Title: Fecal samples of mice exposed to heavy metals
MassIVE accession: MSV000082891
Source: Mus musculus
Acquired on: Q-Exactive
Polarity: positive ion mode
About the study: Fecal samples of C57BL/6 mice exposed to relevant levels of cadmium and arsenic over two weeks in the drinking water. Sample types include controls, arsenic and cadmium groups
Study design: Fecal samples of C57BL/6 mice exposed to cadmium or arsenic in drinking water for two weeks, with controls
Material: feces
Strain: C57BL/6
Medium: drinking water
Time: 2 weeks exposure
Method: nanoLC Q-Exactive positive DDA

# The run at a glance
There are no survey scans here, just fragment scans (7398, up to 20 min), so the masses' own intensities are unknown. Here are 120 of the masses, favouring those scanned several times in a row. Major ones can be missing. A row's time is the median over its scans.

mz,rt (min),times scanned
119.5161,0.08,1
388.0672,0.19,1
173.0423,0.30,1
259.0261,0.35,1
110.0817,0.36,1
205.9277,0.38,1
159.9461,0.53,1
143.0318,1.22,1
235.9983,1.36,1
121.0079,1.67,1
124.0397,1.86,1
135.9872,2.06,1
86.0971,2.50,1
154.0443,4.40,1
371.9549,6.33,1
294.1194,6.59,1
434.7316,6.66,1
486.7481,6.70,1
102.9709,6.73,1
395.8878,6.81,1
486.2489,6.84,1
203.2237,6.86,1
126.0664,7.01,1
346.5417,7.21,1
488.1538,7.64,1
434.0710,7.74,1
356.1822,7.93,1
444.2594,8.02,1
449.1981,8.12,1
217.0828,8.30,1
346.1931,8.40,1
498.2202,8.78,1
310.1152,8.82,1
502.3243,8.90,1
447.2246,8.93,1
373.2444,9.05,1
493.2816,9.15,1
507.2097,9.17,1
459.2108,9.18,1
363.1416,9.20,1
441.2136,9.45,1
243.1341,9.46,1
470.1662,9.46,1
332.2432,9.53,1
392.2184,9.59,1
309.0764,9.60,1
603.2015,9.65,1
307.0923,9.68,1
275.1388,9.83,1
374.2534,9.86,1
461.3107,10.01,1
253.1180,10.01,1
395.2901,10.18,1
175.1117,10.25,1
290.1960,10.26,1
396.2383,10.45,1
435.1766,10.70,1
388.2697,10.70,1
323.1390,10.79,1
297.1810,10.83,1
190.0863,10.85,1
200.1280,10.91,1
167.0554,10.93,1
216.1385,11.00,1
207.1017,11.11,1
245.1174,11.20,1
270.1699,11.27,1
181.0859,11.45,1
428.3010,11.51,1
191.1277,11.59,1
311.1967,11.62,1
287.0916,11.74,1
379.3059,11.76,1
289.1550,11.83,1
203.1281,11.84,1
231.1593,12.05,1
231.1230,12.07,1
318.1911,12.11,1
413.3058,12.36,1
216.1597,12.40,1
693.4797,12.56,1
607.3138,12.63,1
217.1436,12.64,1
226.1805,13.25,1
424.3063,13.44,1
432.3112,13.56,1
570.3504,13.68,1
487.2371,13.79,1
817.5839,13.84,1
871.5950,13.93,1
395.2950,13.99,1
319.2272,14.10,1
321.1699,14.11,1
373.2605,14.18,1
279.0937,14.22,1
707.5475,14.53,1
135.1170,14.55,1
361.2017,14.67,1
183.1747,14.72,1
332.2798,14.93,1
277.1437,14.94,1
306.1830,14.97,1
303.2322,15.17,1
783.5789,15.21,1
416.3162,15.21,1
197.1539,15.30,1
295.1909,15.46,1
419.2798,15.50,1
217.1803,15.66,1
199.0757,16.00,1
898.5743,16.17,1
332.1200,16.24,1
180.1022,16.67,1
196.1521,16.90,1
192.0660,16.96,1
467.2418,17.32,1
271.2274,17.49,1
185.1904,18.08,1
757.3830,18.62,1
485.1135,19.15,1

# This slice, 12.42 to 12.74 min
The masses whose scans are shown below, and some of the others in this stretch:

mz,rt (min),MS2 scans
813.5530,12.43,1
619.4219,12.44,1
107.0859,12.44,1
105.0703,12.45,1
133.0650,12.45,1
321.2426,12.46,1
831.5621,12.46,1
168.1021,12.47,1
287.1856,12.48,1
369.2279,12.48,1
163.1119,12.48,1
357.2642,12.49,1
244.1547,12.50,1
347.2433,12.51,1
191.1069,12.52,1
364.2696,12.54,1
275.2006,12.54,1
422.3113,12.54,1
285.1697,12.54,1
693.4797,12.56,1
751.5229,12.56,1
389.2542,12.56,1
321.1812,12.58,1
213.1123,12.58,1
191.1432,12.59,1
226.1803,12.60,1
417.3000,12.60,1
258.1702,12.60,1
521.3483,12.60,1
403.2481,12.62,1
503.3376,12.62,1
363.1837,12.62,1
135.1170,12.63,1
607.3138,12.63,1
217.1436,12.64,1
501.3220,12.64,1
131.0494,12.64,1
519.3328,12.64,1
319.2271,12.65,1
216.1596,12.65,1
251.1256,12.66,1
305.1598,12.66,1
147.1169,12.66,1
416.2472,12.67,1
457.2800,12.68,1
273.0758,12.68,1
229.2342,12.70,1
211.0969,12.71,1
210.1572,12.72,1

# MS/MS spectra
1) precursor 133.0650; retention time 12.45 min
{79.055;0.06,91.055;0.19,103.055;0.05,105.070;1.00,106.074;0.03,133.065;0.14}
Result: The ion is C9H9O+. (p = 1.00).
Peak assignments: 79.055 C6H7+ (C3H2O lost); 91.055 C7H7+ (C2H2O lost); 103.055 C8H7+ (CH2O lost); 105.070 C8H9+ (CO lost); 133.065 C9H9O+ precursor

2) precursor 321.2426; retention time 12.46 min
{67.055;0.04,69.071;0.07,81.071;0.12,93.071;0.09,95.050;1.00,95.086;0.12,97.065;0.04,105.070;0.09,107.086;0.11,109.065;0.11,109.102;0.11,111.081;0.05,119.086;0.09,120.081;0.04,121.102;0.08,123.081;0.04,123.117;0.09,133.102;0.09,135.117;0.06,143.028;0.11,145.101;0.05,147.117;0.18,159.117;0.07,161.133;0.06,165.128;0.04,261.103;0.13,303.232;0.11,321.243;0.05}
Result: Level 3: related to FA 18:3 methyl ester, with +CO (+27.9949 Da). Formula C20H32O3, [M+H]+. The scaffold is a hypothesis.
Peak assignments: 67.055 C5H7+; 69.071 C5H9+; 81.071 C6H9+; 93.071 C7H9+; 95.050 C6H7O+; 95.086 C7H11+; 97.065 C6H9O+; 105.070 C8H9+; 107.086 C8H11+; 109.065 C7H9O+; 109.102 C8H13+; 111.081 C7H11O+; 119.086 C9H11+; 121.102 C9H13+; 123.081 C8H11O+ (C12H22O2 lost); 123.117 C9H15+ (C11H18O3 lost); 133.102 C10H13+ (C10H20O3 lost); 135.117 C10H15+ (C10H18O3 lost); 145.101 C11H13+ (C9H20O3 lost); 147.117 C11H15+ (C9H18O3 lost); 159.117 C12H15+ (C8H18O3 lost); 161.133 C12H17+ (C8H16O3 lost); 165.128 C11H17O+ (C9H16O2 lost); 321.243 C20H33O3+ precursor

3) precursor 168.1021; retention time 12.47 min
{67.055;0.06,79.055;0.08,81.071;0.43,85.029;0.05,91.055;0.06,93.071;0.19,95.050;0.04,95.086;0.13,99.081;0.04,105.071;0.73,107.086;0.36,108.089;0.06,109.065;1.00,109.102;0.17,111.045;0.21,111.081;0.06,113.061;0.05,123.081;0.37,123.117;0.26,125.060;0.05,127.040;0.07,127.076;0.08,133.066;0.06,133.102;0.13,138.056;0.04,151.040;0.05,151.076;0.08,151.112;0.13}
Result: The ion is C9H14NO2+. (p = 1.00).
Structure candidates, most likely first: Azaspirodecanedione, O=C1CC2(CCCC2)CC(=O)N1 as [M+H]+, p=8%; Hydrocinnamic acid, O=C(O)CCc1ccccc1 as [M+NH4]+, p=6%; 2,5-Dihydrophenylalanine, NC(CC1=CCC=CC1)C(=O)O as [M+H]+, p=3%; none of these, p=83%
Peak assignments: 67.055 C5H7+ (C4H7NO2 lost); 79.055 C6H7+ (C3H7NO2 lost); 81.071 C6H9+ (C3H5NO2 lost); 85.029 C4H5O2+ (C5H9N lost); 91.055 C7H7+ (C2H7NO2 lost); 93.071 C7H9+ (C2H5NO2 lost); 95.050 C6H7O+ (C3H7NO lost); 95.086 C7H11+ (C2H3NO2 lost); 99.081 C6H11O+ (C3H3NO lost); 105.071 C8H9+ (CH5NO2 lost); 107.086 C8H11+ (CH3NO2 lost); 109.065 C7H9O+ (C2H5NO lost); 109.102 C8H13+ (CHNO2 lost); 111.045 C6H7O2+ (C3H7N lost); 111.081 C7H11O+ (C2H3NO lost); 113.061 C6H9O2+ (C3H5N lost); 123.081 C8H11O+ (CH3NO lost); 125.060 C7H9O2+ (C2H5N lost); 127.076 C7H11O2+ (C2H3N lost); 133.066 C9H9O+ (H2O + NH3 lost); 138.056 C7H8NO2+ (C2H6 lost); 151.076 C9H11O2+ (NH3 lost)

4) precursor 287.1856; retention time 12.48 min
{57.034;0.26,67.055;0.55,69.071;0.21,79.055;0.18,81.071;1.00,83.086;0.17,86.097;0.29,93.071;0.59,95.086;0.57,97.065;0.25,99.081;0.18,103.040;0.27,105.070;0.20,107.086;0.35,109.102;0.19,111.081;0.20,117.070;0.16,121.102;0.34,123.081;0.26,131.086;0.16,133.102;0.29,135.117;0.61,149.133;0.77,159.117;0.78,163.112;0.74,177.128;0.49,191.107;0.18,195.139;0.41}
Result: Ion C15H27O5+; neutral C15H26O5, RDBE 3; structure open.
Peak assignments: 57.034 C3H5O+; 67.055 C5H7+; 69.071 C5H9+; 79.055 C6H7+; 81.071 C6H9+; 83.086 C6H11+; 93.071 C7H9+ (C8H18O5 lost); 95.086 C7H11+ (C8H16O5 lost); 97.065 C6H9O+ (C9H18O4 lost); 99.081 C6H11O+ (C9H16O4 lost); 103.040 C4H7O3+ (C11H20O2 lost); 105.070 C8H9+; 107.086 C8H11+ (C7H16O5 lost); 109.102 C8H13+ (C7H14O5 lost); 111.081 C7H11O+ (C8H16O4 lost); 117.070 C9H9+; 121.102 C9H13+ (C6H14O5 lost); 123.081 C8H11O+ (C7H16O4 lost); 131.086 C10H11+; 133.102 C10H13+; 135.117 C10H15+ (C5H12O5 lost); 149.133 C11H17+ (C4H10O5 lost); 159.117 C12H15+; 177.128 C12H17O+; 191.107 C12H15O2+; 195.139 C12H19O2+ (C3H8O3 lost)

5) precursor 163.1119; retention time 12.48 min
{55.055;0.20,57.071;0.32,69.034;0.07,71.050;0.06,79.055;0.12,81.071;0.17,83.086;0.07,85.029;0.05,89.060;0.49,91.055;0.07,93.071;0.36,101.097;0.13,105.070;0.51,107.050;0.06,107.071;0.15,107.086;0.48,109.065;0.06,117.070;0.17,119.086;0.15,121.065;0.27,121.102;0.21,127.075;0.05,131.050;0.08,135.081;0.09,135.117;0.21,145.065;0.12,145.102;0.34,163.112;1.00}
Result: The ion is C11H15O+. (p = 1.00).
Peak assignments: 55.055 C4H7+ (C7H8O lost); 57.071 C4H9+ (C7H6O lost); 69.034 C4H5O+ (C7H10 lost); 71.050 C4H7O+ (C7H8 lost); 79.055 C6H7+ (C5H8O lost); 81.071 C6H9+ (C5H6O lost); 83.086 C6H11+ (C5H4O lost); 91.055 C7H7+ (C4H8O lost); 93.071 C7H9+ (C4H6O lost); 105.070 C8H9+ (C3H6O lost); 107.050 C7H7O+ (C4H8 lost); 107.086 C8H11+ (C3H4O lost); 109.065 C7H9O+ (C4H6 lost); 117.070 C9H9+ (C2H6O lost); 119.086 C9H11+ (C2H4O lost); 121.065 C8H9O+ (C3H6 lost); 121.102 C9H13+ (C2H2O lost); 135.081 C9H11O+ (C2H4 lost); 135.117 C10H15+ (CO lost); 145.102 C11H13+ (H2O lost); 163.112 C11H15O+ precursor

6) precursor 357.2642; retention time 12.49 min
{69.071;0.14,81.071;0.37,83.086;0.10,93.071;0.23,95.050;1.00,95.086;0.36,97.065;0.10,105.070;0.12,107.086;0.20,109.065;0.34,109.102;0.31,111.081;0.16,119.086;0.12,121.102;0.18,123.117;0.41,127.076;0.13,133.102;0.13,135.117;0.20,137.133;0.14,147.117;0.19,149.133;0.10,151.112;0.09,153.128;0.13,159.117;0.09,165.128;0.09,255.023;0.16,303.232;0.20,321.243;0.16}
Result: C20H37O5+; most likely C20H36O5 as [M+H]+. No structure assigned. (p = 0.78).
Peak assignments: 69.071 C5H9+; 81.071 C6H9+; 83.086 C6H11+; 93.071 C7H9+; 95.050 C6H7O+; 95.086 C7H11+; 97.065 C6H9O+; 105.070 C8H9+; 107.086 C8H11+; 109.065 C7H9O+; 109.102 C8H13+; 111.081 C7H11O+; 119.086 C9H11+; 121.102 C9H13+; 123.117 C9H15+; 127.076 C7H11O2+; 133.102 C10H13+; 135.117 C10H15+; 137.133 C10H17+; 147.117 C11H15+; 149.133 C11H17+; 151.112 C10H15O+; 153.128 C10H17O+; 159.117 C12H15+; 165.128 C11H17O+ (C9H20O4 lost); 303.232 C20H31O2+ (3 H2O lost); 321.243 C20H33O3+ (2 H2O lost)

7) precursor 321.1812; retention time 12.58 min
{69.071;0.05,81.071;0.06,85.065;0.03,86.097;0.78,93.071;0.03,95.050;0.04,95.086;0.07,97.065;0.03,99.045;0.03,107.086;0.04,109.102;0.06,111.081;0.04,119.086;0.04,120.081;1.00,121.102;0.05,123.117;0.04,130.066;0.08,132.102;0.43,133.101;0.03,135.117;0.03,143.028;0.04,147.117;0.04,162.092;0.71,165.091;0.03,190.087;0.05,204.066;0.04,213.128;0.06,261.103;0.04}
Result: [M+H]+ of C17H24N2O4; a weak lead is CC(=O)NC(Cc1ccccc1)C(=O)NC(CC(C)C)C(=O)O or something close to it. (p = 0.52).
Structure candidates for C17H24N2O4 [M+H]+, most likely first: CC(=O)NC(Cc1ccccc1)C(=O)NC(CC(C)C)C(=O)O, p=34%; CCC(C)C(NC(=O)C(Cc1ccccc1)NC(C)=O)C(=O)O (in silico), p=3%; 2-[[(2S)-2-acetamido-3-phenylpropanoyl]amino]hexanoic acid, CCCCC(NC(=O)C(Cc1ccccc1)NC(C)=O)C(=O)O, p=3%; none of these, p=60%
Peak assignments: 69.071 C5H9+; 81.071 C6H9+; 86.097 C5H12N+; 95.086 C7H11+; 107.086 C8H11+; 109.102 C8H13+; 111.081 C7H11O+; 120.081 C8H10N+; 121.102 C9H13+; 123.117 C9H15+ (C8H10N2O4 lost); 130.066 C9H8N+ (C8H17NO4 lost); 132.102 C6H14NO2+ (C11H11NO2 lost); 162.092 C10H12NO+ (C7H13NO3 lost); 190.087 C11H12NO2+ (C6H13NO2 lost); 204.066 C11H10NO3+ (C6H15NO lost); 213.128 C15H17O+ (C2H8N2O3 lost)

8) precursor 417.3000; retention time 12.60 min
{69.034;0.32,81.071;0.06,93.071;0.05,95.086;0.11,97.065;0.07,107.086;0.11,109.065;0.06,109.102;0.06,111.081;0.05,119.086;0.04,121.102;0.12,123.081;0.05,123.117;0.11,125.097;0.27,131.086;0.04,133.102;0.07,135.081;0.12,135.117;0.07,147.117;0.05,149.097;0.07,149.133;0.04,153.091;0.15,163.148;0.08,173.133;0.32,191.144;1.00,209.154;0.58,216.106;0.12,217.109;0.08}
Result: The ion is C26H41O4+. (p = 1.00).
Peak assignments: 69.034 C4H5O+; 81.071 C6H9+; 93.071 C7H9+; 95.086 C7H11+; 97.065 C6H9O+; 107.086 C8H11+; 109.065 C7H9O+; 109.102 C8H13+; 111.081 C7H11O+; 119.086 C9H11+; 121.102 C9H13+; 123.081 C8H11O+; 123.117 C9H15+; 125.097 C8H13O+; 133.102 C10H13+; 135.081 C9H11O+; 135.117 C10H15+; 147.117 C11H15+; 149.097 C10H13O+; 149.133 C11H17+; 153.091 C9H13O2+; 163.148 C12H19+; 173.133 C13H17+; 191.144 C13H19O+; 209.154 C13H21O2+

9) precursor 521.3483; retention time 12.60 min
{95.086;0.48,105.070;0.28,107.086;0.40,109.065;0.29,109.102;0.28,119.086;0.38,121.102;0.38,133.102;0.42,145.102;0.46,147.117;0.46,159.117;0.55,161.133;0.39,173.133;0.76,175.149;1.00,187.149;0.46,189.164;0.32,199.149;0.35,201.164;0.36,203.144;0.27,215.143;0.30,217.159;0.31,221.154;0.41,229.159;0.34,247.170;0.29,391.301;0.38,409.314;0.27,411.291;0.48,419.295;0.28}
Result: The ion is C30H49O7+. (p = 1.00).
Peak assignments: 95.086 C7H11+; 105.070 C8H9+; 107.086 C8H11+; 109.065 C7H9O+; 109.102 C8H13+; 119.086 C9H11+; 121.102 C9H13+; 133.102 C10H13+; 145.102 C11H13+; 147.117 C11H15+; 159.117 C12H15+; 161.133 C12H17+; 173.133 C13H17+; 175.149 C13H19+; 187.149 C14H19+; 189.164 C14H21+; 199.149 C15H19+; 201.164 C15H21+; 203.144 C14H19O+; 215.143 C15H19O+; 217.159 C15H21O+; 221.154 C14H21O2+; 229.159 C16H21O+; 247.170 C16H23O2+; 391.301 C28H39O+; 411.291 C27H39O3+; 419.295 C29H39O2+

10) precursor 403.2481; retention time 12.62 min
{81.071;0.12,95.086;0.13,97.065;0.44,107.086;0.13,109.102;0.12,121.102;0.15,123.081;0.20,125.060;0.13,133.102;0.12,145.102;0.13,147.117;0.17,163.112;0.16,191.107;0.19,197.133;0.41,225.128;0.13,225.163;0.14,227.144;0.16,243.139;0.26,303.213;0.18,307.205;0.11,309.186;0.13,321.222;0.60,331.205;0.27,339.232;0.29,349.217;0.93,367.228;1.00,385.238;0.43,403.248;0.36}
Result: C24H35O5+; most likely C24H34O5 as [M+H]+. No structure assigned. (p = 0.87).
Structure candidates for C24H34O5 [M+H]+, most likely first: 7alpha-Hydroxy-3,12-dioxochol-4-en-24-oic Acid, CC(CCC(=O)O)C1CCC2C3C(O)CC4=CC(=O)CCC4(C)C3CC(=O)C12C, p=7%; CC12C(=O)CC3C(C(=O)CC4(C)CC(=O)CCC34C)C1CCC2CCCC(=O)O, p=4%; 3,12,15-Trioxo-5beta-cholan-24-oic Acid, CC(CCC(=O)O)C1CC(=O)C2C3CCC4CC(=O)CCC4(C)C3CC(=O)C12C, p=3%; CC(CCC(=O)O)C1CCC2C3CCC4=C(O)C(=O)CCC4(C)C3CC(=O)C12C, p=3%; none of these, p=83%
Peak assignments: 81.071 C6H9+; 95.086 C7H11+; 97.065 C6H9O+; 107.086 C8H11+; 109.102 C8H13+; 121.102 C9H13+; 123.081 C8H11O+; 125.060 C7H9O2+; 133.102 C10H13+; 145.102 C11H13+; 147.117 C11H15+; 163.112 C11H15O+; 191.107 C12H15O2+; 197.133 C15H17+; 225.128 C16H17O+ (C8H18O4 lost); 227.144 C16H19O+ (C8H16O4 lost); 243.139 C16H19O2+ (C8H16O3 lost); 303.213 C23H27+; 309.186 C21H25O2+; 321.222 C23H29O+; 339.232 C23H31O2+ (CH2O2 + H2O lost); 349.217 C24H29O2+ (3 H2O lost); 367.228 C24H31O3+ (2 H2O lost); 385.238 C24H33O4+ (H2O lost); 403.248 C24H35O5+ precursor

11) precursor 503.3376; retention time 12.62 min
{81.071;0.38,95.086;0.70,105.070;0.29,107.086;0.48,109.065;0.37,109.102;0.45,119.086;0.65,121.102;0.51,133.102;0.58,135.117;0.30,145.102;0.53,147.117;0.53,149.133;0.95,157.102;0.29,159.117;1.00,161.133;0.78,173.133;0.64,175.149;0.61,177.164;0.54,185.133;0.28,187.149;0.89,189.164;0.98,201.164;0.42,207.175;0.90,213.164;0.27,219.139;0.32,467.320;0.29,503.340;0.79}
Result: The ion is C30H47O6+. (p = 1.00).
Peak assignments: 81.071 C6H9+; 95.086 C7H11+; 105.070 C8H9+; 107.086 C8H11+; 109.065 C7H9O+; 109.102 C8H13+; 119.086 C9H11+; 121.102 C9H13+; 133.102 C10H13+; 135.117 C10H15+; 145.102 C11H13+; 147.117 C11H15+; 149.133 C11H17+; 157.102 C12H13+; 159.117 C12H15+; 161.133 C12H17+; 173.133 C13H17+; 175.149 C13H19+; 177.164 C13H21+; 185.133 C14H17+; 187.149 C14H19+; 189.164 C14H21+; 201.164 C15H21+; 207.175 C14H23O+; 213.164 C16H21+; 219.139 C14H19O2+; 467.320 C30H43O4+ (2 H2O lost); 503.340 C30H47O6+ precursor

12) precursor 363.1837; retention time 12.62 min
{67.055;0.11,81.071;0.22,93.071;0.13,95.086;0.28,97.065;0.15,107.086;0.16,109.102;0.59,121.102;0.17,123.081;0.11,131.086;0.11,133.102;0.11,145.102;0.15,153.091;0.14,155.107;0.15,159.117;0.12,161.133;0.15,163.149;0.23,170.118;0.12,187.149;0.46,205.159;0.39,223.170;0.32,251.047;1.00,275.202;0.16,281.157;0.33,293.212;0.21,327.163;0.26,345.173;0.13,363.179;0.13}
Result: Precursor loses H2O to 345.173, 2 H2O to 327.163. Small ions: 163.149 C12H19+, 161.133 C12H17+, 159.117 C12H15+, 145.102 C11H13+, 133.102 C10H13+, 131.086 C10H11+, 123.081 C8H11O+, 121.102 C9H13+, 109.102 C8H13+, 107.086 C8H11+, 97.065 C6H9O+, 95.086 C7H11+, 93.071 C7H9+, 81.071 C6H9+, 67.055 C5H7+.

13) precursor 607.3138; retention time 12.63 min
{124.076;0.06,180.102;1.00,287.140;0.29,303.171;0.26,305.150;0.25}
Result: Ion formula probably C33H43N4O7+. (p = 0.82).
Peak assignments: 124.076 C7H10NO+; 180.102 C10H14NO2+; 287.140 C16H19N2O3+; 303.171 C17H23N2O3+; 305.150 C16H21N2O4+

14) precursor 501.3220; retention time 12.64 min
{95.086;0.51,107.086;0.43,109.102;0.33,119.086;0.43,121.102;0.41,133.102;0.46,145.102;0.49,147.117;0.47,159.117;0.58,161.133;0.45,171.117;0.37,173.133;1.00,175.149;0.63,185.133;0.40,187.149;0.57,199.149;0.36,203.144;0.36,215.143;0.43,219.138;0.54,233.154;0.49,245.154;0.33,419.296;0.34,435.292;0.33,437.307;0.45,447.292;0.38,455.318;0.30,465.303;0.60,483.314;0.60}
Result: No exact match. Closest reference: Arjungenin, CC1(C)CCC2(C(=O)O)CCC3(C)C(=CCC4C5(C)CC(O)C(O)C(C)(CO)C5CCC43C)C2C1O ([M+H-H2O]+ 487.3418), shifted by +13.9793 (+O -H2). That gives C30H45O6+. The scaffold is a hypothesis.
Peak assignments: 95.086 C7H11+; 109.102 C8H13+; 119.086 C9H11+; 121.102 C9H13+; 133.102 C10H13+; 145.102 C11H13+; 147.117 C11H15+; 159.117 C12H15+; 161.133 C12H17+; 171.117 C13H15+; 173.133 C13H17+; 175.149 C13H19+; 185.133 C14H17+; 187.149 C14H19+; 199.149 C15H19+; 203.144 C14H19O+; 215.143 C15H19O+; 219.138 C14H19O2+; 419.296 C29H39O2+; 447.292 C30H39O3+ (3 H2O lost); 455.318 C29H43O4+ (CH2O2 lost); 465.303 C30H41O4+ (2 H2O lost)

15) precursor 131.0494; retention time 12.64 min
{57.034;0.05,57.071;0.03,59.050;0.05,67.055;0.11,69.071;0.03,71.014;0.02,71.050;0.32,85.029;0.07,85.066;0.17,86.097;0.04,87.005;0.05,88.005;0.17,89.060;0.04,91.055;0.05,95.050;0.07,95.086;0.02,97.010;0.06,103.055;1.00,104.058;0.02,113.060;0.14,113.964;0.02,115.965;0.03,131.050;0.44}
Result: The ion is C9H7O+. (p = 1.00).
Peak assignments: 103.055 C8H7+ (CO lost); 131.050 C9H7O+ precursor

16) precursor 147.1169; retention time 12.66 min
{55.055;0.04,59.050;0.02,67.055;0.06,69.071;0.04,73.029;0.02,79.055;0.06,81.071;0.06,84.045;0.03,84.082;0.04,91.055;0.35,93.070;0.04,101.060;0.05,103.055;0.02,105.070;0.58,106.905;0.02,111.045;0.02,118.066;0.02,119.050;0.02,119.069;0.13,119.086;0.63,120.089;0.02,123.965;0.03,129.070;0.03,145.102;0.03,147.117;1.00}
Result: The ion is C11H15+. (p = 1.00).
Peak assignments: 55.055 C4H7+ (C7H8 lost); 67.055 C5H7+ (C6H8 lost); 69.071 C5H9+ (C6H6 lost); 79.055 C6H7+ (C5H8 lost); 81.071 C6H9+ (C5H6 lost); 91.055 C7H7+ (C4H8 lost); 93.070 C7H9+ (C4H6 lost); 105.070 C8H9+ (C3H6 lost); 119.086 C9H11+ (C2H4 lost); 147.117 C11H15+ precursor

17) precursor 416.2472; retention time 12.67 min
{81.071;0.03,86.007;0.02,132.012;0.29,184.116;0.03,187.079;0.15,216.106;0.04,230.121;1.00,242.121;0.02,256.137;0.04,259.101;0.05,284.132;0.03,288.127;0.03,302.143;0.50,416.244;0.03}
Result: C21H38NO5S+ fits the precursor's mass; [M+H]+ of C21H37NO5S. Structure not assigned.
Peak assignments: 132.012 C4H6NO2S+; 187.079 C9H15O2S+; 230.121 C11H20NO2S+ (C10H18O3 lost); 256.137 C13H22NO2S+ (C8H16O3 lost); 259.101 C12H19O4S+ (C9H19NO lost); 302.143 C14H24NO4S+ (C7H14O lost); 416.244 C21H38NO5S+ precursor

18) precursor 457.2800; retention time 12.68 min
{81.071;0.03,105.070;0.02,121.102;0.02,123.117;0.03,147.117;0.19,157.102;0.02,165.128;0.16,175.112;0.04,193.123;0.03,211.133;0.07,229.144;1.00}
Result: The ion is C24H41O8+. (p = 1.00). Class: Fatty Acyls.
Peak assignments: 147.117 C11H15+; 165.128 C11H17O+; 175.112 C12H15O+; 211.133 C12H19O3+; 229.144 C12H21O4+

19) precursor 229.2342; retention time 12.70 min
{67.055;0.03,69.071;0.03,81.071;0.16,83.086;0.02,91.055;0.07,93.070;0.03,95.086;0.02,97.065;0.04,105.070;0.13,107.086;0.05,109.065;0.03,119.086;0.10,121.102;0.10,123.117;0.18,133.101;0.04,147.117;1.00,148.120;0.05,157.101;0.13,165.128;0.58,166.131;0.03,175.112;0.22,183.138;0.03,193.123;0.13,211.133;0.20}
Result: Not annotated.

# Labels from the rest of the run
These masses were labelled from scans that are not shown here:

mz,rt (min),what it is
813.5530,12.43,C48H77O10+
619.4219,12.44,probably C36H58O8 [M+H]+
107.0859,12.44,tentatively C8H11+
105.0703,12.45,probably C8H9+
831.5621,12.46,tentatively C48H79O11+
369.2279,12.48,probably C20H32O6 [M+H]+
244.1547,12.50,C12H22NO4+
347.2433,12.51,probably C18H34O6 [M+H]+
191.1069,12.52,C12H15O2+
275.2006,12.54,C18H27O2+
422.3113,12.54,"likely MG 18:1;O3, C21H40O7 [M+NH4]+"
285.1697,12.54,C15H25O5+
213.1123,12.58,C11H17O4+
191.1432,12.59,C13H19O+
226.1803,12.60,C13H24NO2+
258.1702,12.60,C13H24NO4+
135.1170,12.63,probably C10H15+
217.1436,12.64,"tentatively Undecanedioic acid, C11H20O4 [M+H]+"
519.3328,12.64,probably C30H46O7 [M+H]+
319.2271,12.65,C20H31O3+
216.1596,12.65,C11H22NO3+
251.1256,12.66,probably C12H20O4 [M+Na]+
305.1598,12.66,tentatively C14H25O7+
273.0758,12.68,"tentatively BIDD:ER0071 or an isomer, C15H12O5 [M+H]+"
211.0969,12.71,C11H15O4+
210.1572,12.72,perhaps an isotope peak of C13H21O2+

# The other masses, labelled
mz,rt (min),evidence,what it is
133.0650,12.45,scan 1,C9H9O+
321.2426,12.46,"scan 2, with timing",probably [M+H-2H2O]+ of the molecule that gives 357.2642 (C20H36O5)
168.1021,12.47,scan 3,C9H14NO2+
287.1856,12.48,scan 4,C15H27O5+
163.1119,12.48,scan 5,C11H15O+
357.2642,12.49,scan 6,probably C20H36O5 [M+H]+
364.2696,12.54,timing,probably [M+NH4]+ of the molecule that gives 347.2433 (C18H34O6)
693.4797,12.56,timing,probably [2M+H]+ of the molecule that gives 347.2433 (C18H34O6)
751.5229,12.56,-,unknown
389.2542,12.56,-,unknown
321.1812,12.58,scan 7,"tentatively CC(=O)NC(Cc1ccccc1)C(=O)NC(CC(C)C)C(=O)O or an isomer, C17H24N2O4 [M+H]+"
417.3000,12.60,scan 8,C26H41O4+
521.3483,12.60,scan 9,C30H49O7+
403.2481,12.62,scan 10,probably C24H34O5 [M+H]+
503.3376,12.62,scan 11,C30H47O6+
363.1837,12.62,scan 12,unknown
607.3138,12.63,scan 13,tentatively C33H43N4O7+
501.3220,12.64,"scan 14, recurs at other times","C30H45O6+ (perhaps background, or a peak's tail)"
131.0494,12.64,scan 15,C9H7O+
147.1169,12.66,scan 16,C11H15+
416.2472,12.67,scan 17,probably C21H37NO5S [M+H]+
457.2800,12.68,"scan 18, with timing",probably [2M+H]+ of the molecule that gives 251.1256 (C12H20O4)
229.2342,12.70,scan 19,unknown

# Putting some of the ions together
- At 12.49 min, 2 masses probably come from one molecule, C20H36O5: 357.2642 [M+H]+ and 321.2426 [M+H-2H2O]+.
- At 12.51 min, 3 masses probably come from one molecule, C18H34O6: 347.2433 [M+H]+, 364.2696 [M+NH4]+ and 693.4797 [2M+H]+.
- At 12.66 min, 2 masses probably come from one molecule, C12H20O4: 251.1256 [M+Na]+ and 457.2800 [2M+H]+.